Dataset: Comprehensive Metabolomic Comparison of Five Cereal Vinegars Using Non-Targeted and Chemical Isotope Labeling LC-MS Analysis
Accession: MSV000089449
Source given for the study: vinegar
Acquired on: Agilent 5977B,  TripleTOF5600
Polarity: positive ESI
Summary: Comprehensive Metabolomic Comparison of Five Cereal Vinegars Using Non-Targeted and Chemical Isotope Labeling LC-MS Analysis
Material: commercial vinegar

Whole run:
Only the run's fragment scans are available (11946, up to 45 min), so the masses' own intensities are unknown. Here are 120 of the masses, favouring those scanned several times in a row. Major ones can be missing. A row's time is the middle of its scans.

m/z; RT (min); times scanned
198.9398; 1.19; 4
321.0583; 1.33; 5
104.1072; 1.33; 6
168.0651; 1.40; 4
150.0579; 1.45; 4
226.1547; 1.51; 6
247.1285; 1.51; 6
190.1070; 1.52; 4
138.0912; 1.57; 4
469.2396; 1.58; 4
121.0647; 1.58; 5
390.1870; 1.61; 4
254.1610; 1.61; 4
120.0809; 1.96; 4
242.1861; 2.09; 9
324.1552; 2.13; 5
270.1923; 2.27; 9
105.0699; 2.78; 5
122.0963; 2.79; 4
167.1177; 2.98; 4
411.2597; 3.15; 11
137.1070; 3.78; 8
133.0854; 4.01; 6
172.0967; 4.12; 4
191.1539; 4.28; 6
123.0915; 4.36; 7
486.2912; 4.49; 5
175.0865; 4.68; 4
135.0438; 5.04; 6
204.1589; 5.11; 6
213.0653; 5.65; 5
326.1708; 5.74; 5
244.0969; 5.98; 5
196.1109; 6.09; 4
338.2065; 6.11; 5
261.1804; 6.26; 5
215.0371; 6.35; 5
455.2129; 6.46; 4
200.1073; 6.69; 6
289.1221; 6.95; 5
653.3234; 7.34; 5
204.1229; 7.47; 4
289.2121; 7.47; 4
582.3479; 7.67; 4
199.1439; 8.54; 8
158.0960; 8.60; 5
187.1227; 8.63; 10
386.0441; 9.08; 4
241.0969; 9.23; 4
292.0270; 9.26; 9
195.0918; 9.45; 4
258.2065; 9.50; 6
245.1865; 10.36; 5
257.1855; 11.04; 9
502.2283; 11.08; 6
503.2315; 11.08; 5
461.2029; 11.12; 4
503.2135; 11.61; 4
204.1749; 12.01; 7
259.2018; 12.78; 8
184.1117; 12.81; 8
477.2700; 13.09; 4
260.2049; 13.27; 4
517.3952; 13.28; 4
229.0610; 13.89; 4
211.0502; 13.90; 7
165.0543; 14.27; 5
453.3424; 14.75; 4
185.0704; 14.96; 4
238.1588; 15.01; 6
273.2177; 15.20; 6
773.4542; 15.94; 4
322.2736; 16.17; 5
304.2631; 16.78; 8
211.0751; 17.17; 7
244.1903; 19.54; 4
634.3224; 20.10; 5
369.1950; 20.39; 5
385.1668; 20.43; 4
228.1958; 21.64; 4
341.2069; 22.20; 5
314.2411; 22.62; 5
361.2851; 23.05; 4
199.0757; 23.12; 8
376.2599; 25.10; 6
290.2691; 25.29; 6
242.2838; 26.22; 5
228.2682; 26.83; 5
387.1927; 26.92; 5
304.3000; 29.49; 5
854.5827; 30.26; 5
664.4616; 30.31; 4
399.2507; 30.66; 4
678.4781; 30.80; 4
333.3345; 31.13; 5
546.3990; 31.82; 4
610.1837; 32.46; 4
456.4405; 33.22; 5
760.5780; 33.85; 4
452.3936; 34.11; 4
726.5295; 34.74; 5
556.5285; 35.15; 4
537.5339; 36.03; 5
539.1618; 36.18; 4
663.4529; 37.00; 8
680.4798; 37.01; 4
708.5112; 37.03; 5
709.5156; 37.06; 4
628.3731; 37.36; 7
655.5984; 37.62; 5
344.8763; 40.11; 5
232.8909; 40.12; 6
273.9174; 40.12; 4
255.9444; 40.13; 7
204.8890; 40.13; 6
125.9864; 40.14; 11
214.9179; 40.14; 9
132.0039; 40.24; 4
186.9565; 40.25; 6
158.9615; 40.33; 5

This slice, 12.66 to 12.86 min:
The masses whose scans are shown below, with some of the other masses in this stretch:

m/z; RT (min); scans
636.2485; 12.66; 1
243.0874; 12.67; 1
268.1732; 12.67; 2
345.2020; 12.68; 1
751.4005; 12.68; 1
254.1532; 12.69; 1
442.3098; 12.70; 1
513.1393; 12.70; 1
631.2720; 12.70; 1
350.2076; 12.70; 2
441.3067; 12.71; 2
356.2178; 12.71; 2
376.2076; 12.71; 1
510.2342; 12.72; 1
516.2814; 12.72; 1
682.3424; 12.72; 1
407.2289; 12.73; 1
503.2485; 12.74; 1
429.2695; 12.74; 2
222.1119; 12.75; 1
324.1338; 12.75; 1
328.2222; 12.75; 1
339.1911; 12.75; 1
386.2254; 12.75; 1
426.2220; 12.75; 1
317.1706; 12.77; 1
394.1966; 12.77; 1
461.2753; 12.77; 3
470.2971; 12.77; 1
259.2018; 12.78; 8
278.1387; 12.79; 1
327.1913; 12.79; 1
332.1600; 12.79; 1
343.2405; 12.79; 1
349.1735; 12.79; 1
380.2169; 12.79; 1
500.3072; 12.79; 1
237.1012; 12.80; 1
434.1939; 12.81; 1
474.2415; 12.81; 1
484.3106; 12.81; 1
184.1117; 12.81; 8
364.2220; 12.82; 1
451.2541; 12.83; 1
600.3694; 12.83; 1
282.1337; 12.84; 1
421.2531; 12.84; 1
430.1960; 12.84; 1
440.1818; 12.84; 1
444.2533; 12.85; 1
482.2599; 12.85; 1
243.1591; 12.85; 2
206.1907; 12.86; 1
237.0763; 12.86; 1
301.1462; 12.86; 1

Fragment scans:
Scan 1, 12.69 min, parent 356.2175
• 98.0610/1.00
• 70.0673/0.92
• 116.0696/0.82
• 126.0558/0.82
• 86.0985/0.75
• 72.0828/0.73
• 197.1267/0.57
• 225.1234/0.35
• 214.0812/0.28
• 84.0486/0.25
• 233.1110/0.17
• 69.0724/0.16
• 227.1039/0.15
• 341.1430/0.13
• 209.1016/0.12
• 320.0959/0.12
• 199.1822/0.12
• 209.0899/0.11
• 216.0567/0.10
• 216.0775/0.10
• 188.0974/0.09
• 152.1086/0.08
Likely formula C17H29N3O5 ([M+H]+, ion C17H30N3O5+).

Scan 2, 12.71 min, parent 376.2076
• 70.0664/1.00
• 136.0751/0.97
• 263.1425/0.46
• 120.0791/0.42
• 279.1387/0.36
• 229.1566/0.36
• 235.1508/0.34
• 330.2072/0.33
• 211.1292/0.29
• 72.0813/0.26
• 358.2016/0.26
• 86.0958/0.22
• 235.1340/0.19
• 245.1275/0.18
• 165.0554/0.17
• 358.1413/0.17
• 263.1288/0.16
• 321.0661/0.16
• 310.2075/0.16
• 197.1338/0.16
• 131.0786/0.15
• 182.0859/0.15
Small ions: 86.0958 C5H12N+, 72.0813 C4H10N+, 70.0664 C4H8N+. Formula: undetermined. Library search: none.

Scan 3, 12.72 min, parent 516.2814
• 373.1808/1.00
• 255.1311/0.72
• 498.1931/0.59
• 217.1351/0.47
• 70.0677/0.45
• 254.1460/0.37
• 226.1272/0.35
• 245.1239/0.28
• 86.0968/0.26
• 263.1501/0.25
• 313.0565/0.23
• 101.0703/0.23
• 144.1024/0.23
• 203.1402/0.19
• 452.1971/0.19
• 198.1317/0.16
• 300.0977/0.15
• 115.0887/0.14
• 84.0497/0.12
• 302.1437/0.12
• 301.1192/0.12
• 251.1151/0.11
Small ions: 101.0703 C4H9N2O+, 86.0968 C5H12N+. Formula: undetermined. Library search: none.

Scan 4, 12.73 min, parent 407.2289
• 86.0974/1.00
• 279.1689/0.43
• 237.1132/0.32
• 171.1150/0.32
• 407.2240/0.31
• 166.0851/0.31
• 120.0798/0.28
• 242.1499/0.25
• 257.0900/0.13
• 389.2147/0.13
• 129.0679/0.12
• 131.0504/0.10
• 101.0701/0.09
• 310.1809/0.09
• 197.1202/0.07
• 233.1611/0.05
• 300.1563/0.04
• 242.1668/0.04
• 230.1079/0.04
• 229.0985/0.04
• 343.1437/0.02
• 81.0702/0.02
Likely formula C20H30N4O5 ([M+H]+, ion C20H31N4O5+). Confidence 0.87.
Candidates for C20H30N4O5 [M+H]+, with the chance of each:
Gln-Leu-Phe, CC(C)CC(NC(=O)C(N)CCC(N)=O)C(=O)NC(Cc1ccccc1)C(=O)O (0.10)
Gln-Ile-Phe, CCC(C)C(NC(=O)C(N)CCC(N)=O)C(=O)NC(Cc1ccccc1)C(=O)O (0.07)
Leu-Gln-Phe, CC(C)CC(N)C(=O)NC(CCC(N)=O)C(=O)NC(Cc1ccccc1)C(=O)O (0.05)
none of these (0.78)
Annotated peaks:
86.0974 = C5H12N+
101.0701 = C4H9N2O+
131.0504 = C9H7O+
233.1611 = C9H21N4O3+
237.1132 = C13H17O4+
242.1499 = C11H20N3O3+
257.0900 = C9H13N4O5+
279.1689 = C10H23N4O5+
300.1563 = C13H22N3O5+

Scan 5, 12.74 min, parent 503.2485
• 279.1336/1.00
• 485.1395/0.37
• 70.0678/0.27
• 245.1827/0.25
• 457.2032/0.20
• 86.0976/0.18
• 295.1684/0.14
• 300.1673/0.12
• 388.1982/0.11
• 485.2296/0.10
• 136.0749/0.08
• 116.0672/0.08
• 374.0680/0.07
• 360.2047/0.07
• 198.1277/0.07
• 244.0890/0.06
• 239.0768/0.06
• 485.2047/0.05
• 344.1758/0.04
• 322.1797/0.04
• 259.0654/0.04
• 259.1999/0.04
Likely formula C25H34N4O7 ([M+H]+, ion C25H35N4O7+). This scan alone may not settle the call. Confidence 0.89.
Candidates for C25H34N4O7 [M+H]+, with the chance of each:
CCC(C)C(NC(=O)C1CCC(=O)N1)C(=O)N1CCCC1C(=O)NC(Cc1ccc(O)cc1)C(=O)O (in silico) (0.12)
CC(C)CC(NC(=O)C1CCC(=O)N1)C(=O)N1CCCC1C(=O)NC(Cc1ccc(O)cc1)C(=O)O (in silico) (0.04)
none of these (0.84)
Annotated peaks:
86.0976 = C5H12N+
198.1277 = C14H16N+
239.0768 = C9H11N4O4+
279.1336 = C14H19N2O4+
300.1673 = C14H24N2O5+•
344.1758 = C22H22N3O+

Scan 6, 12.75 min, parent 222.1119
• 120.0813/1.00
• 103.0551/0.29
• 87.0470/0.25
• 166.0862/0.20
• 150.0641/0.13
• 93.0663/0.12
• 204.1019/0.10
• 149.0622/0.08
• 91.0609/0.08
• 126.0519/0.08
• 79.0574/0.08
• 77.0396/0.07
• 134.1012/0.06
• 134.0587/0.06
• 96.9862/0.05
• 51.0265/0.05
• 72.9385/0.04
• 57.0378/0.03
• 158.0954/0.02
Likely formula C12H15NO3 ([M+H]+, ion C12H16NO3+). Confidence 0.80.
Candidates for C12H15NO3 [M+H]+, with the chance of each:
3-phenyl-2-(propanoylamino)propanoic acid, CCC(=O)NC(Cc1ccccc1)C(=O)O (0.11)
none of these (0.89)
Annotated peaks:
77.0396 = C6H5+
103.0551 = C8H7+
120.0813 = C8H10N+
166.0862 = C9H12NO2+ (C3H4O lost)
204.1019 = C12H14NO2+ (H2O lost)

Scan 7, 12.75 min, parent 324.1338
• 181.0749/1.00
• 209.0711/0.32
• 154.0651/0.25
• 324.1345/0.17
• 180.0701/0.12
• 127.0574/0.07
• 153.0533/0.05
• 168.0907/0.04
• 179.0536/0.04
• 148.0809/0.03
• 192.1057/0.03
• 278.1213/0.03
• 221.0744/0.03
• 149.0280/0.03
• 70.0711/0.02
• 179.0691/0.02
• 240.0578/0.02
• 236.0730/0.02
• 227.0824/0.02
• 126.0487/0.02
[M+H]+ of C18H17N3O3; best candidate, uncertain: Cc1nc(C(=O)N2CCCC2C(=O)O)cc2c1[nH]c1ccccc12. Confidence 0.53.
Candidates for C18H17N3O3 [M+H]+, with the chance of each:
Cc1nc(C(=O)N2CCCC2C(=O)O)cc2c1[nH]c1ccccc12 (0.53)
none of these (0.47)
Annotated peaks:
154.0651 = C11H8N+
181.0749 = C9H11NO3+•
209.0711 = C13H9N2O+
324.1345 = C18H18N3O3+ precursor

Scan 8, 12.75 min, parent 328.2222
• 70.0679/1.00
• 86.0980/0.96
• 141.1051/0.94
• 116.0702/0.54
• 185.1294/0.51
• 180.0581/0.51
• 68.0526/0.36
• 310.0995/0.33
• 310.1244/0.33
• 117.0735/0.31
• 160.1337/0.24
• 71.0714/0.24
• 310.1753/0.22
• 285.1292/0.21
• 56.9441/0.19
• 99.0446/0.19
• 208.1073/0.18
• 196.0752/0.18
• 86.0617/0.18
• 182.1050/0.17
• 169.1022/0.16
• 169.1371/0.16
Likely formula C16H29N3O4 ([M+H]+, ion C16H30N3O4+).

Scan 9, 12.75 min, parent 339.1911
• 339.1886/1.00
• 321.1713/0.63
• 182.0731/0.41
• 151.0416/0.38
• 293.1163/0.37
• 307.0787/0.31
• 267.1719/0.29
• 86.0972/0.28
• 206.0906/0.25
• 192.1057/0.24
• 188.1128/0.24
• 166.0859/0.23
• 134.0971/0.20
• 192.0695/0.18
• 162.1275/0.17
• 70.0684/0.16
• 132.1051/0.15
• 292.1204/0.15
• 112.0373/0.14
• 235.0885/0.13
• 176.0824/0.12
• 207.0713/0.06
Small ions: 162.1275 C11H16N+, 134.0971 C9H12N+, 86.0972 C5H12N+. Formula: undetermined. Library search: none.

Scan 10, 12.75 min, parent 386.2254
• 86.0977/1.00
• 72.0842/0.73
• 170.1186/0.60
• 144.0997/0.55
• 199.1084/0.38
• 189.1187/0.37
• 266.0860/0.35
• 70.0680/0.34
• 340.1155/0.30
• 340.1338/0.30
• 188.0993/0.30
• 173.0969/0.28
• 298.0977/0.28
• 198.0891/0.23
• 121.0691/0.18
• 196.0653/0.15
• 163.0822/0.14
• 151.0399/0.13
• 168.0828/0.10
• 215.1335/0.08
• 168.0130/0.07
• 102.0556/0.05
Small ions: 170.1186 C9H16NO2+, 102.0556 C4H8NO2+, 86.0977 C5H12N+. Formula: undetermined. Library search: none.

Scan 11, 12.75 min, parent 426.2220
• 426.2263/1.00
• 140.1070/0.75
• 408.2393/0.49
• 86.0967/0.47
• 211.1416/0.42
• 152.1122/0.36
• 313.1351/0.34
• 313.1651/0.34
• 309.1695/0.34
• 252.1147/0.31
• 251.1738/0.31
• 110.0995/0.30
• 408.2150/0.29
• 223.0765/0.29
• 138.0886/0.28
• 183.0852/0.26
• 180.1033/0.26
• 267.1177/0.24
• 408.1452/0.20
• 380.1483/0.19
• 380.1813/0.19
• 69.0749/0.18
Mass differences fit H2O to 408.2150, C2H6O to 380.1813. Small ions: 86.0967 C5H12N+. Formula: undetermined. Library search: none.

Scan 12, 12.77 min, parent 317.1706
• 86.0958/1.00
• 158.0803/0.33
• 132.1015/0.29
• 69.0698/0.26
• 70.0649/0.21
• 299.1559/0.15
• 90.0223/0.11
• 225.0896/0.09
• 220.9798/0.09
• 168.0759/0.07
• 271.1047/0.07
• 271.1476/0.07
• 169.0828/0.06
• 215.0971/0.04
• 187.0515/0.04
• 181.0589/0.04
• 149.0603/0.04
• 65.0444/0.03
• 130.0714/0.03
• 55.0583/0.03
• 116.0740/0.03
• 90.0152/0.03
Small ions: 86.0958 C5H12N+, 70.0649 C4H8N+, 69.0698 C5H9+. Formula: undetermined. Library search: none.

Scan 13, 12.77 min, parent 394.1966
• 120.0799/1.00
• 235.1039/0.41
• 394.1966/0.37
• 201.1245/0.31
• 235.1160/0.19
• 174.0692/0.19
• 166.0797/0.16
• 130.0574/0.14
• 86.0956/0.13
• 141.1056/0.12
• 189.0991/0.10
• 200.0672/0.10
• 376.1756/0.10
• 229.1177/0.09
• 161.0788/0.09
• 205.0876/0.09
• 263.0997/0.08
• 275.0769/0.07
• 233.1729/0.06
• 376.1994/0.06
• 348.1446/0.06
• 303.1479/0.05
Ion formula C19H28N3O6+; adduct and structure open. This scan alone may not settle the call.

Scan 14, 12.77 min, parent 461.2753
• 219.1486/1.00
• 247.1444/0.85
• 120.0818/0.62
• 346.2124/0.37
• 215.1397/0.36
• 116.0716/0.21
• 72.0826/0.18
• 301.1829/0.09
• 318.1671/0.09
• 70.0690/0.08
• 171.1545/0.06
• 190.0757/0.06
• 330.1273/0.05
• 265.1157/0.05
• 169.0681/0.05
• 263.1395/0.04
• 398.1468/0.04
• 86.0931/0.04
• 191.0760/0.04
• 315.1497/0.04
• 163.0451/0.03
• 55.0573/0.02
Likely formula C24H36N4O5 ([M+H]+, ion C24H37N4O5+). Confidence 0.96.
Candidates for C24H36N4O5 [M+H]+, with the chance of each:
CC(C)C(NC(=O)C(N)Cc1ccccc1)C(=O)NC(C(=O)N1CCCC1C(=O)O)C(C)C (in silico) (0.13)
CC(C)C(N)C(=O)NC(Cc1ccccc1)C(=O)NC(C(=O)N1CCCC1C(=O)O)C(C)C (in silico) (0.03)
none of these (0.84)
Annotated peaks:
116.0716 = C5H10NO2+
120.0818 = C8H10N+
215.1397 = C10H19N2O3+
219.1486 = C13H19N2O+
247.1444 = C14H19N2O2+
263.1395 = C14H19N2O3+
346.2124 = C19H28N3O3+

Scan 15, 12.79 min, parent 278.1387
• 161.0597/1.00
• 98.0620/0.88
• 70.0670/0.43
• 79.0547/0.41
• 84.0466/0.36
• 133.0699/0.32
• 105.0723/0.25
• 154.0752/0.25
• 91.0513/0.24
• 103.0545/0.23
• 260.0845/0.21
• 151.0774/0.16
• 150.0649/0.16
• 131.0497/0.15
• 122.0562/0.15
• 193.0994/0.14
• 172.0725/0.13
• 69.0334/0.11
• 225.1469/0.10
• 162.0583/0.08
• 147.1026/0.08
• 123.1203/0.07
Ion formula C15H20NO4+; adduct and structure open. Some main peaks are unassigned, so the spectrum may be mixed.

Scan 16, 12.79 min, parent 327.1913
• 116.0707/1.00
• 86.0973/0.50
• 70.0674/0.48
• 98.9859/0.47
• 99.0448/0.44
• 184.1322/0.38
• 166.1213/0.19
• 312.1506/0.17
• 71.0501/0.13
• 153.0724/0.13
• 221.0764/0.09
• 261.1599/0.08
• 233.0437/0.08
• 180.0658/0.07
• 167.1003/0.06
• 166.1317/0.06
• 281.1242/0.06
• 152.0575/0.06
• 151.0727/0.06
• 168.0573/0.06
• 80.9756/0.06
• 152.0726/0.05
Likely formula C16H26N2O5 ([M+H]+, ion C16H27N2O5+). This scan alone may not settle the call. Confidence 0.81.
Annotated peaks:
71.0501 = C4H7O+
86.0973 = C5H12N+
99.0448 = C5H7O2+
116.0707 = C5H10NO2+
151.0727 = C4H11N2O4+
180.0658 = C9H10NO3+
261.1599 = C15H21N2O2+

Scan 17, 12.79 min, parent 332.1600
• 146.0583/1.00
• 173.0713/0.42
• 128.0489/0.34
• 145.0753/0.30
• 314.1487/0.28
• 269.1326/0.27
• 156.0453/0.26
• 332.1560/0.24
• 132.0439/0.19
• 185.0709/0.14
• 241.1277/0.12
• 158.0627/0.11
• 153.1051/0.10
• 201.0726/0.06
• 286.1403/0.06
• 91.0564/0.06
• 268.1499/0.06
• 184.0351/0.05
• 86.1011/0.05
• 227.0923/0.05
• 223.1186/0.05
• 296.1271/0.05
Likely formula C17H21N3O4 ([M+H]+, ion C17H22N3O4+). Confidence 0.91.
Annotated peaks:
128.0489 = C9H6N+
132.0439 = C8H6NO+
145.0753 = C9H9N2+
156.0453 = C10H6NO+
173.0713 = C10H9N2O+
184.0351 = C6H6N3O4+
185.0709 = C11H9N2O+
314.1487 = C17H20N3O3+ (H2O lost)

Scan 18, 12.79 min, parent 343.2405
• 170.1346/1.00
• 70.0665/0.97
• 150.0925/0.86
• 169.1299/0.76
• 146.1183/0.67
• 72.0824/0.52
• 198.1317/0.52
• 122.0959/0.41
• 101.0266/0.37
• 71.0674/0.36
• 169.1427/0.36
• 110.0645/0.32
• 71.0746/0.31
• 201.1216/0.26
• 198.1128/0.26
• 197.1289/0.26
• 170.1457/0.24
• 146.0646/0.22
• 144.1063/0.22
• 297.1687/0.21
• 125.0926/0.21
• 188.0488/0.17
Small ions: 150.0925 C9H12NO+, 70.0665 C4H8N+. Formula: undetermined. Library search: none.

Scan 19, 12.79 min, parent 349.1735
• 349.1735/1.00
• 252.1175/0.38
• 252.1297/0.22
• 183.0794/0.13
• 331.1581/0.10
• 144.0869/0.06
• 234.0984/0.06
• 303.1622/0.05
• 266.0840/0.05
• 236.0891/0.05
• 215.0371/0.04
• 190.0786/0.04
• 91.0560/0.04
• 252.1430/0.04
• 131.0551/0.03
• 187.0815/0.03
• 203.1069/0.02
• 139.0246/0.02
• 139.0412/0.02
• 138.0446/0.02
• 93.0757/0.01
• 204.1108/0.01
Best ion formula, uncertain: C16H26N2NaO5+. Another ion of the same compound would help confirm this.

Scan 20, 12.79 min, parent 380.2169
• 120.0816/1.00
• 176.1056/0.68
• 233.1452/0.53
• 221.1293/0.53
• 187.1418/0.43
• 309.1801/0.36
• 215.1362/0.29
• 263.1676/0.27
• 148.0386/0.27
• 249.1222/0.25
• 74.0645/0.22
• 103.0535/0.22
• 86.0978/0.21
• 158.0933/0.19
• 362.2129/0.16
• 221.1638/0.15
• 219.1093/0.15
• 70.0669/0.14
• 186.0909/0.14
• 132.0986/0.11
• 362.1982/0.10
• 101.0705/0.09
[M+H]+ of C19H29N3O5; a weak lead is Phe-Leu-Thr, CC(C)CC(NC(=O)C(N)Cc1ccccc1)C(=O)NC(C(=O)O)C(C)O or something close to it. Confidence 0.52.
Annotated peaks:
101.0705 = C4H9N2O+
103.0535 = C8H7+
120.0816 = C8H10N+
148.0386 = C8H6NO2+
158.0933 = C6H12N3O2+
186.0909 = C12H12NO+
221.1293 = C12H17N2O2+
221.1638 = C13H21N2O+
249.1222 = C13H17N2O3+
309.1801 = C16H25N2O4+ (C3H5NO lost)

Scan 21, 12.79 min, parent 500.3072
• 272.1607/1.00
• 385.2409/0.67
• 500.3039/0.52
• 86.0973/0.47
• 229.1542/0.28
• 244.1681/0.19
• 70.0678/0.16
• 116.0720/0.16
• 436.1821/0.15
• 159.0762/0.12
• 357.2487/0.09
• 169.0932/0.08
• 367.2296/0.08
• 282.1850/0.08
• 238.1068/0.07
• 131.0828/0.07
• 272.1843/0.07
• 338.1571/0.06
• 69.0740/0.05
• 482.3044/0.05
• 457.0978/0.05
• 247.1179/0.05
Small ions: 159.0762 C6H11N2O3+, 116.0720 C5H10NO2+, 86.0973 C5H12N+. Formula: undetermined. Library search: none.

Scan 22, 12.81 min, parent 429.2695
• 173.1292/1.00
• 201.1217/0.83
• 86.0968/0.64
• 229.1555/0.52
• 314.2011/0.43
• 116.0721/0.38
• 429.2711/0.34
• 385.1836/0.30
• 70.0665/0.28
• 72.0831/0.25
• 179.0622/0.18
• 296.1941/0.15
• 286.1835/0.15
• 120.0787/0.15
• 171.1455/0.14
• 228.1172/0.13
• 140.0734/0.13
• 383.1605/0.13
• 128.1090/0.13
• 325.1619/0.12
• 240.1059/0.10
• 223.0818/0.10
Small ions: 86.0968 C5H12N+, 70.0665 C4H8N+. Formula: undetermined. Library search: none.

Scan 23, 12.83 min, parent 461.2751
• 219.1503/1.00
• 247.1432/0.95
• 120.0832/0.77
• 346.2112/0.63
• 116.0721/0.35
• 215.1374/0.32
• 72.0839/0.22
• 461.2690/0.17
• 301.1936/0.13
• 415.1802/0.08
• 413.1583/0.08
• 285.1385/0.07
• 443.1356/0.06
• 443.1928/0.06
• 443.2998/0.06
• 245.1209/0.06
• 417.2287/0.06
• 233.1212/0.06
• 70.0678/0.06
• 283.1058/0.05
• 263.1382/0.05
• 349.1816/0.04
Likely formula C24H36N4O5 ([M+H]+, ion C24H37N4O5+). Confidence 0.95. Class: Polypeptides.
Candidates for C24H36N4O5 [M+H]+, with the chance of each:
CC(C)C(NC(=O)C(N)Cc1ccccc1)C(=O)NC(C(=O)N1CCCC1C(=O)O)C(C)C (in silico) (0.13)
CC(C)C(N)C(=O)NC(Cc1ccccc1)C(=O)NC(C(=O)N1CCCC1C(=O)O)C(C)C (in silico) (0.03)
none of these (0.84)
Annotated peaks:
219.1503 = C13H19N2O+
247.1432 = C14H19N2O2+
263.1382 = C14H19N2O3+
283.1058 = C11H15N4O5+
301.1936 = C18H25N2O2+
346.2112 = C19H28N3O3+

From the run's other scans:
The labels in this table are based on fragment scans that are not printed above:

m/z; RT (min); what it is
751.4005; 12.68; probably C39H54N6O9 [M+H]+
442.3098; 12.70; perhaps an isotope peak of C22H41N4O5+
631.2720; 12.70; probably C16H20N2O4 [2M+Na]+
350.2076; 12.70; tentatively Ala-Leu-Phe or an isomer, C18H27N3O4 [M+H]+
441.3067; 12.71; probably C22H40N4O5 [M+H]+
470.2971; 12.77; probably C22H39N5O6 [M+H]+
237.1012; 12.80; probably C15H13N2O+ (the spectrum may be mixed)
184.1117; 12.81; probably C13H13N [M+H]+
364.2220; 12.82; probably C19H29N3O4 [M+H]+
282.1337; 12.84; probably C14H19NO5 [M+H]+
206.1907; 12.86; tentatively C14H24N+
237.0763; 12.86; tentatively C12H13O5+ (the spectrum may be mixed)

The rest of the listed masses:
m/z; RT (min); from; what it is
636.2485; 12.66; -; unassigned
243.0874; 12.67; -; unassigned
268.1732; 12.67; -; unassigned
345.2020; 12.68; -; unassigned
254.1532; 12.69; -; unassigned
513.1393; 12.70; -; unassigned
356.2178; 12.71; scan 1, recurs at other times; probably C17H29N3O5 [M+H]+ (perhaps background, or a peak's tail)
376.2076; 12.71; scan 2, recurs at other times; unassigned (perhaps background, or a peak's tail)
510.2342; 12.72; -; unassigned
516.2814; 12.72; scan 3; unassigned
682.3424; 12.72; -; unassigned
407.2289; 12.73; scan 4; probably C20H30N4O5 [M+H]+
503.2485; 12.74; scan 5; probably C25H34N4O7 [M+H]+
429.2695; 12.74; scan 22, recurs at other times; unassigned (perhaps background, or a peak's tail)
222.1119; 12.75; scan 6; probably C12H15NO3 [M+H]+
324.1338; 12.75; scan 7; tentatively Cc1nc(C(=O)N2CCCC2C(=O)O)cc2c1[nH]c1ccccc12, C18H17N3O3 [M+H]+
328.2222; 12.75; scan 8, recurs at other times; probably C16H29N3O4 [M+H]+ (perhaps background, or a peak's tail)
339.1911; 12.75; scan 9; unassigned
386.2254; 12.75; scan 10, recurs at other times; unassigned (perhaps background, or a peak's tail)
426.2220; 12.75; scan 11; unassigned
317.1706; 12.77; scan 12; unassigned
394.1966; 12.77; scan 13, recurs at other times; probably C19H28N3O6+ (perhaps background, or a peak's tail)
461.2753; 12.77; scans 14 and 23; probably C24H36N4O5 [M+H]+
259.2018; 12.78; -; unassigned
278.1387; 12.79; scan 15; probably C15H20NO4+ (the spectrum may be mixed)
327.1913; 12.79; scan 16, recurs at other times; probably C16H26N2O5 [M+H]+ (perhaps background, or a peak's tail)
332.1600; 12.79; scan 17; probably C17H21N3O4 [M+H]+
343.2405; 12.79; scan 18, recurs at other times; unassigned (perhaps background, or a peak's tail)
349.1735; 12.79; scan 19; tentatively C16H26N2NaO5+
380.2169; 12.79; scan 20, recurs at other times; tentatively Phe-Leu-Thr or an isomer, C19H29N3O5 [M+H]+ (perhaps background, or a peak's tail)
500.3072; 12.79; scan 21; unassigned
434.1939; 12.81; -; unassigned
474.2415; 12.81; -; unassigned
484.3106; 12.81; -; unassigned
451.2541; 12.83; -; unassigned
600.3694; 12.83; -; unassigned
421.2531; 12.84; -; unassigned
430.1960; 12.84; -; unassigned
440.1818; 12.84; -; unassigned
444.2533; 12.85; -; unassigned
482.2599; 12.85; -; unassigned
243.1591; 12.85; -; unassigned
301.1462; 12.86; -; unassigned